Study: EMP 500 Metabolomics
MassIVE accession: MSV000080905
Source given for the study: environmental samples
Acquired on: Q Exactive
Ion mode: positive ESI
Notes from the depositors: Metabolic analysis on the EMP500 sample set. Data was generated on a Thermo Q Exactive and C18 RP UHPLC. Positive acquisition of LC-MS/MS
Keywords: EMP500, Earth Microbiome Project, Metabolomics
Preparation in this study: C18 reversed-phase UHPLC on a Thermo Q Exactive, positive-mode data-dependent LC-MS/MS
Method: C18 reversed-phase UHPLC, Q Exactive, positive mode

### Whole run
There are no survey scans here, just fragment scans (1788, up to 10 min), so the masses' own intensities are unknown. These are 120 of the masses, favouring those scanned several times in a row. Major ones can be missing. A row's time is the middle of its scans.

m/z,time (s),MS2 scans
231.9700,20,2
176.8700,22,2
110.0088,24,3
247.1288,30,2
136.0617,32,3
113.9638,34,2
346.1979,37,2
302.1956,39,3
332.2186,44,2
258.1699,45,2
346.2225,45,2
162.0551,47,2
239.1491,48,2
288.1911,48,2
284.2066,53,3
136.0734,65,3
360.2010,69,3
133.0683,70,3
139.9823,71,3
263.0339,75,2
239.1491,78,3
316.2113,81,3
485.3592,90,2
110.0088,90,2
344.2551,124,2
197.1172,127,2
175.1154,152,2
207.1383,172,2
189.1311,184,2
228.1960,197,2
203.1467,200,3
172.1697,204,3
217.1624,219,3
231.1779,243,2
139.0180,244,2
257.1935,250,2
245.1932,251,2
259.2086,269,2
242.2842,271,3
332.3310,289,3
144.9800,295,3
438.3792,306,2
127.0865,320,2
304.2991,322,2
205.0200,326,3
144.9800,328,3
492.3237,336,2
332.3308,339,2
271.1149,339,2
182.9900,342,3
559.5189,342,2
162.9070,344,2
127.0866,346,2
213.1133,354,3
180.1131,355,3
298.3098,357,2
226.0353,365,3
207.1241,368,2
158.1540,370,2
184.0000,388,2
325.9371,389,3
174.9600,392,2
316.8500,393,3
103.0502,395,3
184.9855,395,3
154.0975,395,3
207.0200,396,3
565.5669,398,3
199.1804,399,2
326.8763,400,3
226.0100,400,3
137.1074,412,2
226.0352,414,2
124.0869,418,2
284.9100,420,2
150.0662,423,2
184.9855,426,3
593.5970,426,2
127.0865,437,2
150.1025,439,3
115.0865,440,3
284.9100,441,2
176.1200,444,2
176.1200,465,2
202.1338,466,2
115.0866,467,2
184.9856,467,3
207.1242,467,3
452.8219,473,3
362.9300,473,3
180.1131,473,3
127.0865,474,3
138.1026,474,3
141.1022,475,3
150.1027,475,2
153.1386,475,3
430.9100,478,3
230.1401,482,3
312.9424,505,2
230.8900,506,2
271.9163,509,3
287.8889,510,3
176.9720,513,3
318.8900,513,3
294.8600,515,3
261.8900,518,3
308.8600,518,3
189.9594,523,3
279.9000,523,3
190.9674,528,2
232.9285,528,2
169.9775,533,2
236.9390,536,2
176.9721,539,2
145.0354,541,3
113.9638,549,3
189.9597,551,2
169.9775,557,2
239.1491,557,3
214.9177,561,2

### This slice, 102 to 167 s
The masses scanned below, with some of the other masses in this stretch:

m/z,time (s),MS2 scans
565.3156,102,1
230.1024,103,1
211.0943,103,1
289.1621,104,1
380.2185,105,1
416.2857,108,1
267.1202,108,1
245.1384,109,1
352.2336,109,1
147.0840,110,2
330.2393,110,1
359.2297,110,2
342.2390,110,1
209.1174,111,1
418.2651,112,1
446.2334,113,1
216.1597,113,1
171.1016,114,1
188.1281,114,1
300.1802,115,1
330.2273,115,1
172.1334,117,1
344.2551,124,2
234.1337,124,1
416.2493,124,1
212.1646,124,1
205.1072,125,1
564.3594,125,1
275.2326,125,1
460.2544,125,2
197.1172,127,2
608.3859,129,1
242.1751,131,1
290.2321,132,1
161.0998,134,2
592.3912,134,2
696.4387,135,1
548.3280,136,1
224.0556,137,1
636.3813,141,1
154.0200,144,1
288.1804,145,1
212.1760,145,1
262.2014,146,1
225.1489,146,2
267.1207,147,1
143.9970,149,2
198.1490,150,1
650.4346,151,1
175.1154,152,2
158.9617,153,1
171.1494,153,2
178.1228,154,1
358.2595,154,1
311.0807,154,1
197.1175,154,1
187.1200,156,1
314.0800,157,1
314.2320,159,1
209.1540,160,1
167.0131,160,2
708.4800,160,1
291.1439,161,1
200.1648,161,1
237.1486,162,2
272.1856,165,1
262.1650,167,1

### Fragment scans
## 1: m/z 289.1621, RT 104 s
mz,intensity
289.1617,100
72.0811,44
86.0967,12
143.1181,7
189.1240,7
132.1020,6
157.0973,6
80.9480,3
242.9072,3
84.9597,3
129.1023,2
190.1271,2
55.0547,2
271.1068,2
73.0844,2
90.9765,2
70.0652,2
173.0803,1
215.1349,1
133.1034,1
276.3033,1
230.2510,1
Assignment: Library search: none. Formula: undetermined. Low-mass fragments fit 86.0967 C5H12N+, 72.0811 C4H10N+.

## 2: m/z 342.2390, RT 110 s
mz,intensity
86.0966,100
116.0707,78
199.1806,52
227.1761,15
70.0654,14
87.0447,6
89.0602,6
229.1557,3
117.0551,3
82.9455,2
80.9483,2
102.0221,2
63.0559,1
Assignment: Tentatively Ile-Ile-Pro, CCC(C)C(N)C(=O)NC(C(=O)N1CCCC1C(=O)O)C(C)CC or a related isomer (C17H31N3O4, [M+H]+). Likely class: Carboxylic acids and derivatives.
Peak assignments:
70.0654 C4H8N+
86.0966 C5H12N+
87.0447 C4H7O2+
116.0707 C5H10NO2+
199.1806 C11H23N2O+ (loss of C6H9NO3)
227.1761 C12H23N2O2+ (loss of C5H9NO2)
Ranked candidates for C17H31N3O4 [M+H]+:
Ile-Ile-Pro, CCC(C)C(N)C(=O)NC(C(=O)N1CCCC1C(=O)O)C(C)CC: 25%
Ile-Leu-Pro, CCC(C)C(N)C(=O)NC(CC(C)C)C(=O)N1CCCC1C(=O)O: 8%
Leu-Ile-Pro, CCC(C)C(NC(=O)C(N)CC(C)C)C(=O)N1CCCC1C(=O)O: 5%
Leu-Leu-Pro, CC(C)CC(N)C(=O)NC(CC(C)C)C(=O)N1CCCC1C(=O)O: 5%
not listed: 57%

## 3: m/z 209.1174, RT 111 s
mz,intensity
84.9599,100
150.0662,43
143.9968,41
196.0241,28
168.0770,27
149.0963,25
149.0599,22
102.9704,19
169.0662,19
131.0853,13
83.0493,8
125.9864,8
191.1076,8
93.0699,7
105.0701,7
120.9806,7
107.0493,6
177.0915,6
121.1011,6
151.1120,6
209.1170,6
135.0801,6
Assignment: Ion formula C12H17O3+; adduct and structure open. This scan alone may not settle the call. Some main peaks are unassigned, so the spectrum may be mixed.

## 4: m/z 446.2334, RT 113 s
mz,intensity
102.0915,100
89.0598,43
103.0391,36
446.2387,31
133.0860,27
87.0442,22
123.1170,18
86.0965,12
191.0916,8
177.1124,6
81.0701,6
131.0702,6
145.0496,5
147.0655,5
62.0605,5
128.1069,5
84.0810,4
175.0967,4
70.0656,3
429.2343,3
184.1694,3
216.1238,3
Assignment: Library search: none. Formula: undetermined. Low-mass fragments fit 123.1170 C9H15+, 103.0391 C4H7O3+, 89.0598 C4H9O2+, 87.0442 C4H7O2+, 86.0965 C5H12N+, 81.0701 C6H9+, 62.0605 C2H8NO+.

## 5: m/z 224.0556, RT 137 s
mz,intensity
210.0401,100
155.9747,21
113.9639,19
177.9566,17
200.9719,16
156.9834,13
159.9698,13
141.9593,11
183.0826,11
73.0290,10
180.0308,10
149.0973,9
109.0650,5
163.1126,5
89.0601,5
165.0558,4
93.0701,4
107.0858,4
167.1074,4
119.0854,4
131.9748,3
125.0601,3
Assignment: Tentative composition C10H10NO5+. This spectrum alone may not be enough to confirm it.

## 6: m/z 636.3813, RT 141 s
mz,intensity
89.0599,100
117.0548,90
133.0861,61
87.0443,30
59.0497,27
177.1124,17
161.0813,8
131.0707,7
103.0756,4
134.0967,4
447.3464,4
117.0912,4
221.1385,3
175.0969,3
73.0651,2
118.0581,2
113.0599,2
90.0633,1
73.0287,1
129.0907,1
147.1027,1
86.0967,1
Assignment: [M+NH4]+ of C27H54O15, probably COC(=O)COCCOCCOCCOCCOCCOCCOCCOCCOCCOCCOCCOCCO. Likely class: Carboxylic acids and derivatives.
Peak assignments:
59.0497 C3H7O+
87.0443 C4H7O2+
89.0599 C4H9O2+
103.0756 C5H11O2+
117.0548 C5H9O3+
131.0707 C6H11O3+
133.0861 C6H13O3+
161.0813 C7H13O4+
177.1124 C8H17O4+
Ranked candidates for C27H54O15 [M+NH4]+:
COC(=O)COCCOCCOCCOCCOCCOCCOCCOCCOCCOCCOCCOCCO: 73%
O=C(O)CCOCCOCCOCCOCCOCCOCCOCCOCCOCCOCCOCCOCCO: 6%
not listed: 21%

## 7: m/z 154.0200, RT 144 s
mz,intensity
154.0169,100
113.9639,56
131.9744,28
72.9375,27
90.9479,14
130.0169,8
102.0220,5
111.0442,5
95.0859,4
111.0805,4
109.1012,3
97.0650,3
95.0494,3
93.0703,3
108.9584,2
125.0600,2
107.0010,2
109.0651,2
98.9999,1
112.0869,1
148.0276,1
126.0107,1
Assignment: Likely inorganic or metal-containing ion.

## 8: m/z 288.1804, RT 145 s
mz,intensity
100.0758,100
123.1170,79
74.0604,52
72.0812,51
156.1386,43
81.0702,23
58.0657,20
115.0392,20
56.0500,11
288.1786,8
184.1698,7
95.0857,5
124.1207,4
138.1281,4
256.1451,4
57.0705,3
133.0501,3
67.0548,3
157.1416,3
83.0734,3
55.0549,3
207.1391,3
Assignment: [M+H]+ of C14H25NO5, probably COC(=O)CCC(=O)OC1CC(C)(C)N(O)C(C)(C)C1.
Peak assignments:
56.0500 C3H6N+
58.0657 C3H8N+
72.0812 C4H10N+
74.0604 C3H8NO+
81.0702 C6H9+
95.0857 C7H11+ (loss of C7H15NO5)
100.0758 C5H10NO+ (loss of C9H16O4)
115.0392 C5H7O3+ (loss of C9H19NO2)
123.1170 C9H15+ (loss of C5H11NO5)
156.1386 C9H18NO+ (loss of C5H8O4)
184.1698 C11H22NO+ (loss of C3H4O4)
288.1786 C14H26NO5+ precursor
Ranked candidates for C14H25NO5 [M+H]+:
COC(=O)CCC(=O)OC1CC(C)(C)N(O)C(C)(C)C1: 73%
not listed: 27%

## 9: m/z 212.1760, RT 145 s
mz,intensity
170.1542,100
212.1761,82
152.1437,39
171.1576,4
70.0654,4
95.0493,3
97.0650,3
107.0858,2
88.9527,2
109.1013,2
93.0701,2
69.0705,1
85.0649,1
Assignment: C11H22N3O+; most likely C11H21N3O as [M+H]+. No structure assigned.
Peak assignments:
152.1437 C10H18N+ (loss of CH4N2O)
170.1542 C10H20NO+ (loss of CH2N2)
212.1761 C11H22N3O+ precursor

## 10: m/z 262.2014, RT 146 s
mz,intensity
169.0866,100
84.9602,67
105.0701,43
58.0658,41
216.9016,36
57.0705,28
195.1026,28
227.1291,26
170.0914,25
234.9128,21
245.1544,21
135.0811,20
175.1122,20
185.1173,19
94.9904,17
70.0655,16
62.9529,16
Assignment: Tentative composition C13H28NO4+. This scan alone may not settle the call.

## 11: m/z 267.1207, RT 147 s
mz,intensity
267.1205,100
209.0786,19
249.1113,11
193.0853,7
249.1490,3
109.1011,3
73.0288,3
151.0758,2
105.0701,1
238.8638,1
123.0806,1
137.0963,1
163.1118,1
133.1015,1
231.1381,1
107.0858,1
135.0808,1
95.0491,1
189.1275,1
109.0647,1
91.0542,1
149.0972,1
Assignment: Tentative composition C12H20NaO5+.
Peak assignments:
73.0288 C3H5O2+ (loss of C9H15NaO3)
91.0542 C7H7+
95.0491 C6H7O+ (loss of C6H13NaO4)
105.0701 C8H9+
107.0858 C8H11+ (loss of C4H9NaO5)
109.0647 C7H9O+ (loss of C5H11NaO4)
109.1011 C8H13+ (loss of C4H7NaO5)
123.0806 C8H11O+ (loss of C4H9NaO4)
133.1015 C10H13+
135.0808 C9H11O+
137.0963 C9H13O+ (loss of C3H7NaO4)
149.0972 C10H13O+
151.0758 C9H11O2+
163.1118 C11H15O+
193.0853 C11H13O3+
209.0786 C9H14NaO4+ (loss of C3H6O)
249.1113 C12H18NaO4+ (loss of H2O)
267.1205 C12H20NaO5+ precursor

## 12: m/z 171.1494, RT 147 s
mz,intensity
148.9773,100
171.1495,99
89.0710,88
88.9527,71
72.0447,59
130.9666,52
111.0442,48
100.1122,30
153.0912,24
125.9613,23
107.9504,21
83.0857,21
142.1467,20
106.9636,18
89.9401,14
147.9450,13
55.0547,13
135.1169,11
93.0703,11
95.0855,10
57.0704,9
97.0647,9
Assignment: C9H19N2O+; most likely C9H18N2O as [M+H]+. No structure assigned. Some main peaks are unassigned, so the spectrum may be mixed.

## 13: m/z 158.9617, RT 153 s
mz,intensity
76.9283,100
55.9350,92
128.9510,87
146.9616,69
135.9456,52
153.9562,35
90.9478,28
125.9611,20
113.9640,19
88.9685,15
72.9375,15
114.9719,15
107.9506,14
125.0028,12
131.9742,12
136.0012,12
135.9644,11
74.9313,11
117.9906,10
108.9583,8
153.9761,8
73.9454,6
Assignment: Likely salt cluster ion.

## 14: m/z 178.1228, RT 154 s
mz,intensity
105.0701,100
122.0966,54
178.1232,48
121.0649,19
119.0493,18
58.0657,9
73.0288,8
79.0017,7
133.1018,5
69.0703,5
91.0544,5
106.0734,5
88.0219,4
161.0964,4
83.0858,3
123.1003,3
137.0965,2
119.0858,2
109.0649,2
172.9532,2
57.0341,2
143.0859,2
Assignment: [M+H]+ of C11H15NO, probably N-Phenethylpropionamide, CCC(=O)NCCc1ccccc1. Likely class: Benzene and substituted derivatives.
Peak assignments:
58.0657 C3H8N+ (loss of C8H8O)
69.0703 C5H9+ (loss of C6H7NO)
91.0544 C7H7+ benzyl/tropylium
105.0701 C8H9+ (loss of C3H7NO)
119.0493 C8H7O+ (loss of C3H9N)
121.0649 C8H9O+ (loss of C3H7N)
122.0966 C8H12N+ (loss of C3H4O)
133.1018 C10H13+ (loss of CH3NO)
178.1232 C11H16NO+ precursor
Ranked candidates for C11H15NO [M+H]+:
N-Phenethylpropionamide, CCC(=O)NCCc1ccccc1: 73%
not listed: 27%

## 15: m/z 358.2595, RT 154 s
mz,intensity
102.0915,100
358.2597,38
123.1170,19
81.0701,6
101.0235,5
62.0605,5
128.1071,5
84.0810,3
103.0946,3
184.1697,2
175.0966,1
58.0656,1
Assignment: Tentative composition C19H36NO5+.
Peak assignments:
62.0605 C2H8NO+
81.0701 C6H9+
101.0235 C4H5O3+
102.0915 C5H12NO+
123.1170 C9H15+
128.1071 C7H14NO+
358.2597 C19H36NO5+ precursor
Ranked candidates for C19H35NO5 [M+H]+:
CCCCOC(=O)CCC(=O)OC1CC(C)(C)N(CCO)C(C)(C)C1 (in silico): 12%
not listed: 88%

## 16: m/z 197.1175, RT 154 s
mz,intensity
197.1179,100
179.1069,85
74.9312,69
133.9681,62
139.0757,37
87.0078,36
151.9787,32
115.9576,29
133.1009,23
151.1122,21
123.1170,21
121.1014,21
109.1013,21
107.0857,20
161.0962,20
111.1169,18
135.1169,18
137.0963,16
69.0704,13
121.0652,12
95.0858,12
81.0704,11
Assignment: C11H17O3+; most likely C11H16O3 as [M+H]+. No structure assigned.
Peak assignments:
69.0704 C5H9+ (loss of C6H8O3)
81.0704 C6H9+ (loss of C5H8O3)
87.0078 C3H3O3+ (loss of C8H14)
95.0858 C7H11+ (loss of C4H6O3)
107.0857 C8H11+ (loss of C3H6O3)
109.1013 C8H13+ (loss of C3H4O3)
111.1169 C8H15+ (loss of C3H2O3)
121.0652 C8H9O+ (loss of C3H8O2)
121.1014 C9H13+ (loss of C2H4O3)
123.1170 C9H15+ (loss of C2H2O3)
133.1009 C10H13+ (loss of CH2O2 + H2O)
135.1169 C10H15+ (loss of CH2O3)
137.0963 C9H13O+ (loss of C2H4O2)
139.0757 C8H11O2+ (loss of C3H6O)
151.1122 C10H15O+ (loss of CH2O2)
161.0962 C11H13O+ (loss of 2 H2O)
179.1069 C11H15O2+ (loss of H2O)
197.1179 C11H17O3+ precursor
Ranked candidates for C11H16O3 [M+H]+:
Loliolide, CC1(C)CC(O)CC2(C)OC(=O)C=C12: 44%
CC12CCC(C(C(=O)O)C1=O)C2(C)C: 10%
CC1(C)C2CCC1(C)C(C(=O)O)C2=O: 3%
not listed: 43%

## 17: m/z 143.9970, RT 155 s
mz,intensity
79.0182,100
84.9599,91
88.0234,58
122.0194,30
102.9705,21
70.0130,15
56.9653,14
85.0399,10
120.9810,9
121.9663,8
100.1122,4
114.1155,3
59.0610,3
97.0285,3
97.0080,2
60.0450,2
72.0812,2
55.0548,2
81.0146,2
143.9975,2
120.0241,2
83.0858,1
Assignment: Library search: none. Formula: undetermined. Low-mass fragments fit 79.0182 C5H3O+.

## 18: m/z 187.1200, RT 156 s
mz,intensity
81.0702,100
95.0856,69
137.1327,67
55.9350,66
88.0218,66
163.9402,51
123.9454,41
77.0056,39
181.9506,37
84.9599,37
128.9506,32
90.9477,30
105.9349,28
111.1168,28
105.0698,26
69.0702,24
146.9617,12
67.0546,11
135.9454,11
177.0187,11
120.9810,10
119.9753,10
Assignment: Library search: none. Formula: undetermined. Low-mass fragments fit 111.1168 C8H15+, 105.0698 C8H9+, 95.0856 C7H11+, 81.0702 C6H9+, 69.0702 C5H9+, 67.0546 C5H7+.

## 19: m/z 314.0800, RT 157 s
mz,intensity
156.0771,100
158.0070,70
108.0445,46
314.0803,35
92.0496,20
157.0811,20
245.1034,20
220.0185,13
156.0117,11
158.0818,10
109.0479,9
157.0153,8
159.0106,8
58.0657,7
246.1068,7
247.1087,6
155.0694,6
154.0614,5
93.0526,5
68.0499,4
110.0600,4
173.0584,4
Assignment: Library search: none. Ranked ion formulas (unconfirmed): C12H16N3O5S+, score 0.25. Low-mass fragments fit 92.0496 C6H6N+, 58.0657 C3H8N+.

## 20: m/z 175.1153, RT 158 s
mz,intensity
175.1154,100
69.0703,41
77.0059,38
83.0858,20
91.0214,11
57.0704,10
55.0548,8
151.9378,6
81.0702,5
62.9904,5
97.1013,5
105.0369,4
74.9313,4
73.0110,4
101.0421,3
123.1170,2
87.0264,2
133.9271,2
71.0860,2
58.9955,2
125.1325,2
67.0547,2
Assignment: C9H19OS+; most likely C9H18OS as [M+H]+. No structure assigned.
Peak assignments:
55.0548 C4H7+ (loss of C5H12OS)
57.0704 C4H9+ (loss of C5H10OS)
58.9955 C2H3S+ (loss of C7H16O)
62.9904 CH3OS+ (loss of C8H16)
67.0547 C5H7+
69.0703 C5H9+ (loss of C4H10OS)
71.0860 C5H11+ (loss of C4H8OS)
73.0110 C3H5S+ (loss of C6H14O)
77.0059 C2H5OS+ (loss of C7H14)
81.0702 C6H9+
83.0858 C6H11+ (loss of C3H8OS)
87.0264 C4H7S+ (loss of C5H12O)
91.0214 C3H7OS+ (loss of C6H12)
97.1013 C7H13+ (loss of C2H6OS)
101.0421 C5H9S+ (loss of C4H10O)
105.0369 C4H9OS+ (loss of C5H10)
123.1170 C9H15+
125.1325 C9H17+ (loss of H2OS)
175.1154 C9H19OS+ precursor

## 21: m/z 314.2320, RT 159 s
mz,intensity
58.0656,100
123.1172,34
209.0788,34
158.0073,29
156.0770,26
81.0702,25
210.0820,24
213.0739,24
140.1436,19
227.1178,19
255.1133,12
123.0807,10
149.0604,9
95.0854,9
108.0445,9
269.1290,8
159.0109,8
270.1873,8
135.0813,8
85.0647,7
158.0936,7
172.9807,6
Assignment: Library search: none. Formula: undetermined. Low-mass fragments fit 140.1436 C9H18N+, 123.1172 C9H15+, 95.0854 C7H11+, 81.0702 C6H9+, 58.0656 C3H8N+.

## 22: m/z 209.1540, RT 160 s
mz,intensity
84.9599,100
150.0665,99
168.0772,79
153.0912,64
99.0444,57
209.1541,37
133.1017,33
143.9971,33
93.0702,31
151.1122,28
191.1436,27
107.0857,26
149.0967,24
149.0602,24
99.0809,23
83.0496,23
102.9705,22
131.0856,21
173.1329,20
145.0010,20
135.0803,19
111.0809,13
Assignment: Ion formula C13H21O2+; adduct and structure open.
Peak assignments:
83.0496 C5H7O+ (loss of C8H14O)
93.0702 C7H9+ (loss of C6H12O2)
99.0444 C5H7O2+ (loss of C8H14)
99.0809 C6H11O+ (loss of C7H10O)
107.0857 C8H11+ (loss of C5H10O2)
111.0809 C7H11O+ (loss of C6H10O)
131.0856 C10H11+
133.1017 C10H13+ (loss of C3H8O2)
135.0803 C9H11O+ (loss of C4H10O)
149.0967 C10H13O+ (loss of C3H8O)
151.1122 C10H15O+ (loss of C3H6O)
153.0912 C9H13O2+ (loss of C4H8)
173.1329 C13H17+ (loss of 2 H2O)
191.1436 C13H19O+ (loss of H2O)
209.1541 C13H21O2+ precursor
Ranked candidates:
CC(=O)C=CC12OC1(C)CCCC2(C)C as [M+H]+: 7%
9-Epiblumenol B, CC1=CC(=O)CC(C)(C)C1(O)CCC(C)O as [M+H-H2O]+: 4%
not listed: 89%

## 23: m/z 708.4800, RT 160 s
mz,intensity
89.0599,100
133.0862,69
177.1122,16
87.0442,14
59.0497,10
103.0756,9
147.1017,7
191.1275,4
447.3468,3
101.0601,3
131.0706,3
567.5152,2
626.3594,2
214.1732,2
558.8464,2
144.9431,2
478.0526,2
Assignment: C32H70NO15+; most likely C32H66O15 as [M+NH4]+. No structure assigned. Likely class: Organooxygen compounds.
Peak assignments:
59.0497 C3H7O+
87.0442 C4H7O2+
89.0599 C4H9O2+
103.0756 C5H11O2+
133.0862 C6H13O3+
147.1017 C7H15O3+
177.1122 C8H17O4+

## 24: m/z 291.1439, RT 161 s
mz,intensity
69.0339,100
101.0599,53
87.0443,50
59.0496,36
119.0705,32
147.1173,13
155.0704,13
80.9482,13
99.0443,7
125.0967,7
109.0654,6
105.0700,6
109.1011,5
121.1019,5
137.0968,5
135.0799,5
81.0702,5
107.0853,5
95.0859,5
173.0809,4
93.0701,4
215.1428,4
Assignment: [M+H]+ of C13H22O7; best candidate, uncertain: COC(=O)CC(C)OC(=O)CC(C)OC(=O)CC(C)O. Likely class: Carboxylic acids and derivatives.
Peak assignments:
59.0496 C3H7O+
69.0339 C4H5O+
81.0702 C6H9+
87.0443 C4H7O2+
95.0859 C7H11+ (loss of C6H12O7)
99.0443 C5H7O2+ (loss of C8H16O5)
101.0599 C5H9O2+ (loss of C8H14O5)
105.0700 C8H9+
107.0853 C8H11+ (loss of C5H12O7)
109.0654 C7H9O+ (loss of C6H14O6)
109.1011 C8H13+ (loss of C5H10O7)
119.0705 C5H11O3+ (loss of C8H12O4)
121.1019 C9H13+ (loss of C4H10O7)
125.0967 C8H13O+ (loss of C5H10O6)
135.0799 C9H11O+
137.0968 C9H13O+ (loss of C4H10O6)
147.1173 C11H15+
155.0704 C8H11O3+ (loss of C5H12O4)
173.0809 C8H13O4+ (loss of C5H10O3)
Ranked candidates for C13H22O7 [M+H]+:
COC(=O)CC(C)OC(=O)CC(C)OC(=O)CC(C)O: 51%
3-[3-(4-hydroxybutanoyloxy)pentanoyloxy]butanoic acid, CCC(CC(=O)OC(C)CC(=O)O)OC(=O)CCCO: 4%
not listed: 45%

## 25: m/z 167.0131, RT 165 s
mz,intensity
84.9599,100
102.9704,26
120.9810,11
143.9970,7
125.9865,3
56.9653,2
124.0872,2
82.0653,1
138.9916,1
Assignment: Likely inorganic or metal-containing ion.

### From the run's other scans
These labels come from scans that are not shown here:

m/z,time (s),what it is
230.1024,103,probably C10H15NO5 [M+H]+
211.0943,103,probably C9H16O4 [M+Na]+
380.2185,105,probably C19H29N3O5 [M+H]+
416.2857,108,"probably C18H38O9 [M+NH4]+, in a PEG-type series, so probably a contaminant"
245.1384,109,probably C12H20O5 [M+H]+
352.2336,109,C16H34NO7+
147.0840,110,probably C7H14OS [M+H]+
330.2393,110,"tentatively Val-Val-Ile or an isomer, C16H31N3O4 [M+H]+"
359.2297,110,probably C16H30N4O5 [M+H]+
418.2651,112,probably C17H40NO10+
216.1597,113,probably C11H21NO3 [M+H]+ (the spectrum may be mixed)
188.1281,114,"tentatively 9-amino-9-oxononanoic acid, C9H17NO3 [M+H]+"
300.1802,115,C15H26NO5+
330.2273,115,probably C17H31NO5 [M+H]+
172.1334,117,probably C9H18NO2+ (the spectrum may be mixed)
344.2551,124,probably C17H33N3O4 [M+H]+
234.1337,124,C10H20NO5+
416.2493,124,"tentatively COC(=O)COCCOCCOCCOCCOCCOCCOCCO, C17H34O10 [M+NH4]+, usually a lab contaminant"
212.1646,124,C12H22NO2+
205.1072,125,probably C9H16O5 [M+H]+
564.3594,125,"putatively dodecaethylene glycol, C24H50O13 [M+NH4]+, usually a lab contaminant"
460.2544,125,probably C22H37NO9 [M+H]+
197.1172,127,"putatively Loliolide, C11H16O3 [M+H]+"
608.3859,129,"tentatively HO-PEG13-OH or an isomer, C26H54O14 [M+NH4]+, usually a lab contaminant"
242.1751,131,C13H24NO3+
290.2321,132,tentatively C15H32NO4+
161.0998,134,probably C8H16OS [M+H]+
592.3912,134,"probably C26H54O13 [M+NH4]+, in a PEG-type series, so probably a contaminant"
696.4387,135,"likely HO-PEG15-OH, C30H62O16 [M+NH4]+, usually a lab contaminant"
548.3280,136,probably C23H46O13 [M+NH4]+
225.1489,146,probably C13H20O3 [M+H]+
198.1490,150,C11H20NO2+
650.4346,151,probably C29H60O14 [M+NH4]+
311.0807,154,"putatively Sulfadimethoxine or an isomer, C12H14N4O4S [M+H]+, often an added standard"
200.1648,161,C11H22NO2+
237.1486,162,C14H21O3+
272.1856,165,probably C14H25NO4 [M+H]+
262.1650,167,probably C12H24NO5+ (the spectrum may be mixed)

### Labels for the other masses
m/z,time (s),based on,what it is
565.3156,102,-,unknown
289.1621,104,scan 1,unknown
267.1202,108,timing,probably [M+Na]+ of the molecule that gives 245.1384 (C12H20O5)
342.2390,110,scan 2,"tentatively Ile-Ile-Pro or an isomer, C17H31N3O4 [M+H]+"
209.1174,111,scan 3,probably C12H17O3+ (the spectrum may be mixed)
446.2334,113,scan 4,unknown
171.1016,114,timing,probably [M+H-NH3]+ of the molecule that gives 188.1281 (tentatively 9-amino-9-oxononanoic acid)
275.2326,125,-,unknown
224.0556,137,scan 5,tentatively C10H10NO5+
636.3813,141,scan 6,"likely COC(=O)COCCOCCOCCOCCOCCOCCOCCOCCOCCOCCOCCOCCO, C27H54O15 [M+NH4]+, usually a lab contaminant"
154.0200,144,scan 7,probably an inorganic or metal-containing ion
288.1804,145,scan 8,"likely COC(=O)CCC(=O)OC1CC(C)(C)N(O)C(C)(C)C1, C14H25NO5 [M+H]+, usually a lab contaminant"
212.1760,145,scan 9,probably C11H21N3O [M+H]+
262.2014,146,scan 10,tentatively C13H28NO4+
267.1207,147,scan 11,tentatively C12H20NaO5+
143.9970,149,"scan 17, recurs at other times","unknown (perhaps background, or a peak's tail)"
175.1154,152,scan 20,probably C9H18OS [M+H]+
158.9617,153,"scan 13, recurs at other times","probably a salt cluster ion (perhaps background, or a peak's tail)"
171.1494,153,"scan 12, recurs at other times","probably C9H18N2O [M+H]+ (the spectrum may be mixed) (perhaps background, or a peak's tail)"
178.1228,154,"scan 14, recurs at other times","likely N-Phenethylpropionamide, C11H15NO [M+H]+ (perhaps background, or a peak's tail)"
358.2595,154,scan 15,tentatively C19H36NO5+
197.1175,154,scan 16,probably C11H16O3 [M+H]+
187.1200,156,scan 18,unknown
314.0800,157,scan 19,unknown
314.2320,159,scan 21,unknown
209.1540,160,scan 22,C13H21O2+
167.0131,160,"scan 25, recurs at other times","probably an inorganic or metal-containing ion (perhaps background, or a peak's tail)"
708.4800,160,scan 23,probably C32H66O15 [M+NH4]+
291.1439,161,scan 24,"tentatively COC(=O)CC(C)OC(=O)CC(C)OC(=O)CC(C)O, C13H22O7 [M+H]+"

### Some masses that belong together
- At 109 s, 2 masses probably come from one molecule, C12H20O5: 245.1384 [M+H]+ and 267.1202 [M+Na]+.
- At 114 s, 2 masses probably come from one molecule, tentatively 9-amino-9-oxononanoic acid (C9H17NO3): 188.1281 [M+H]+ and 171.1016 [M+H-NH3]+.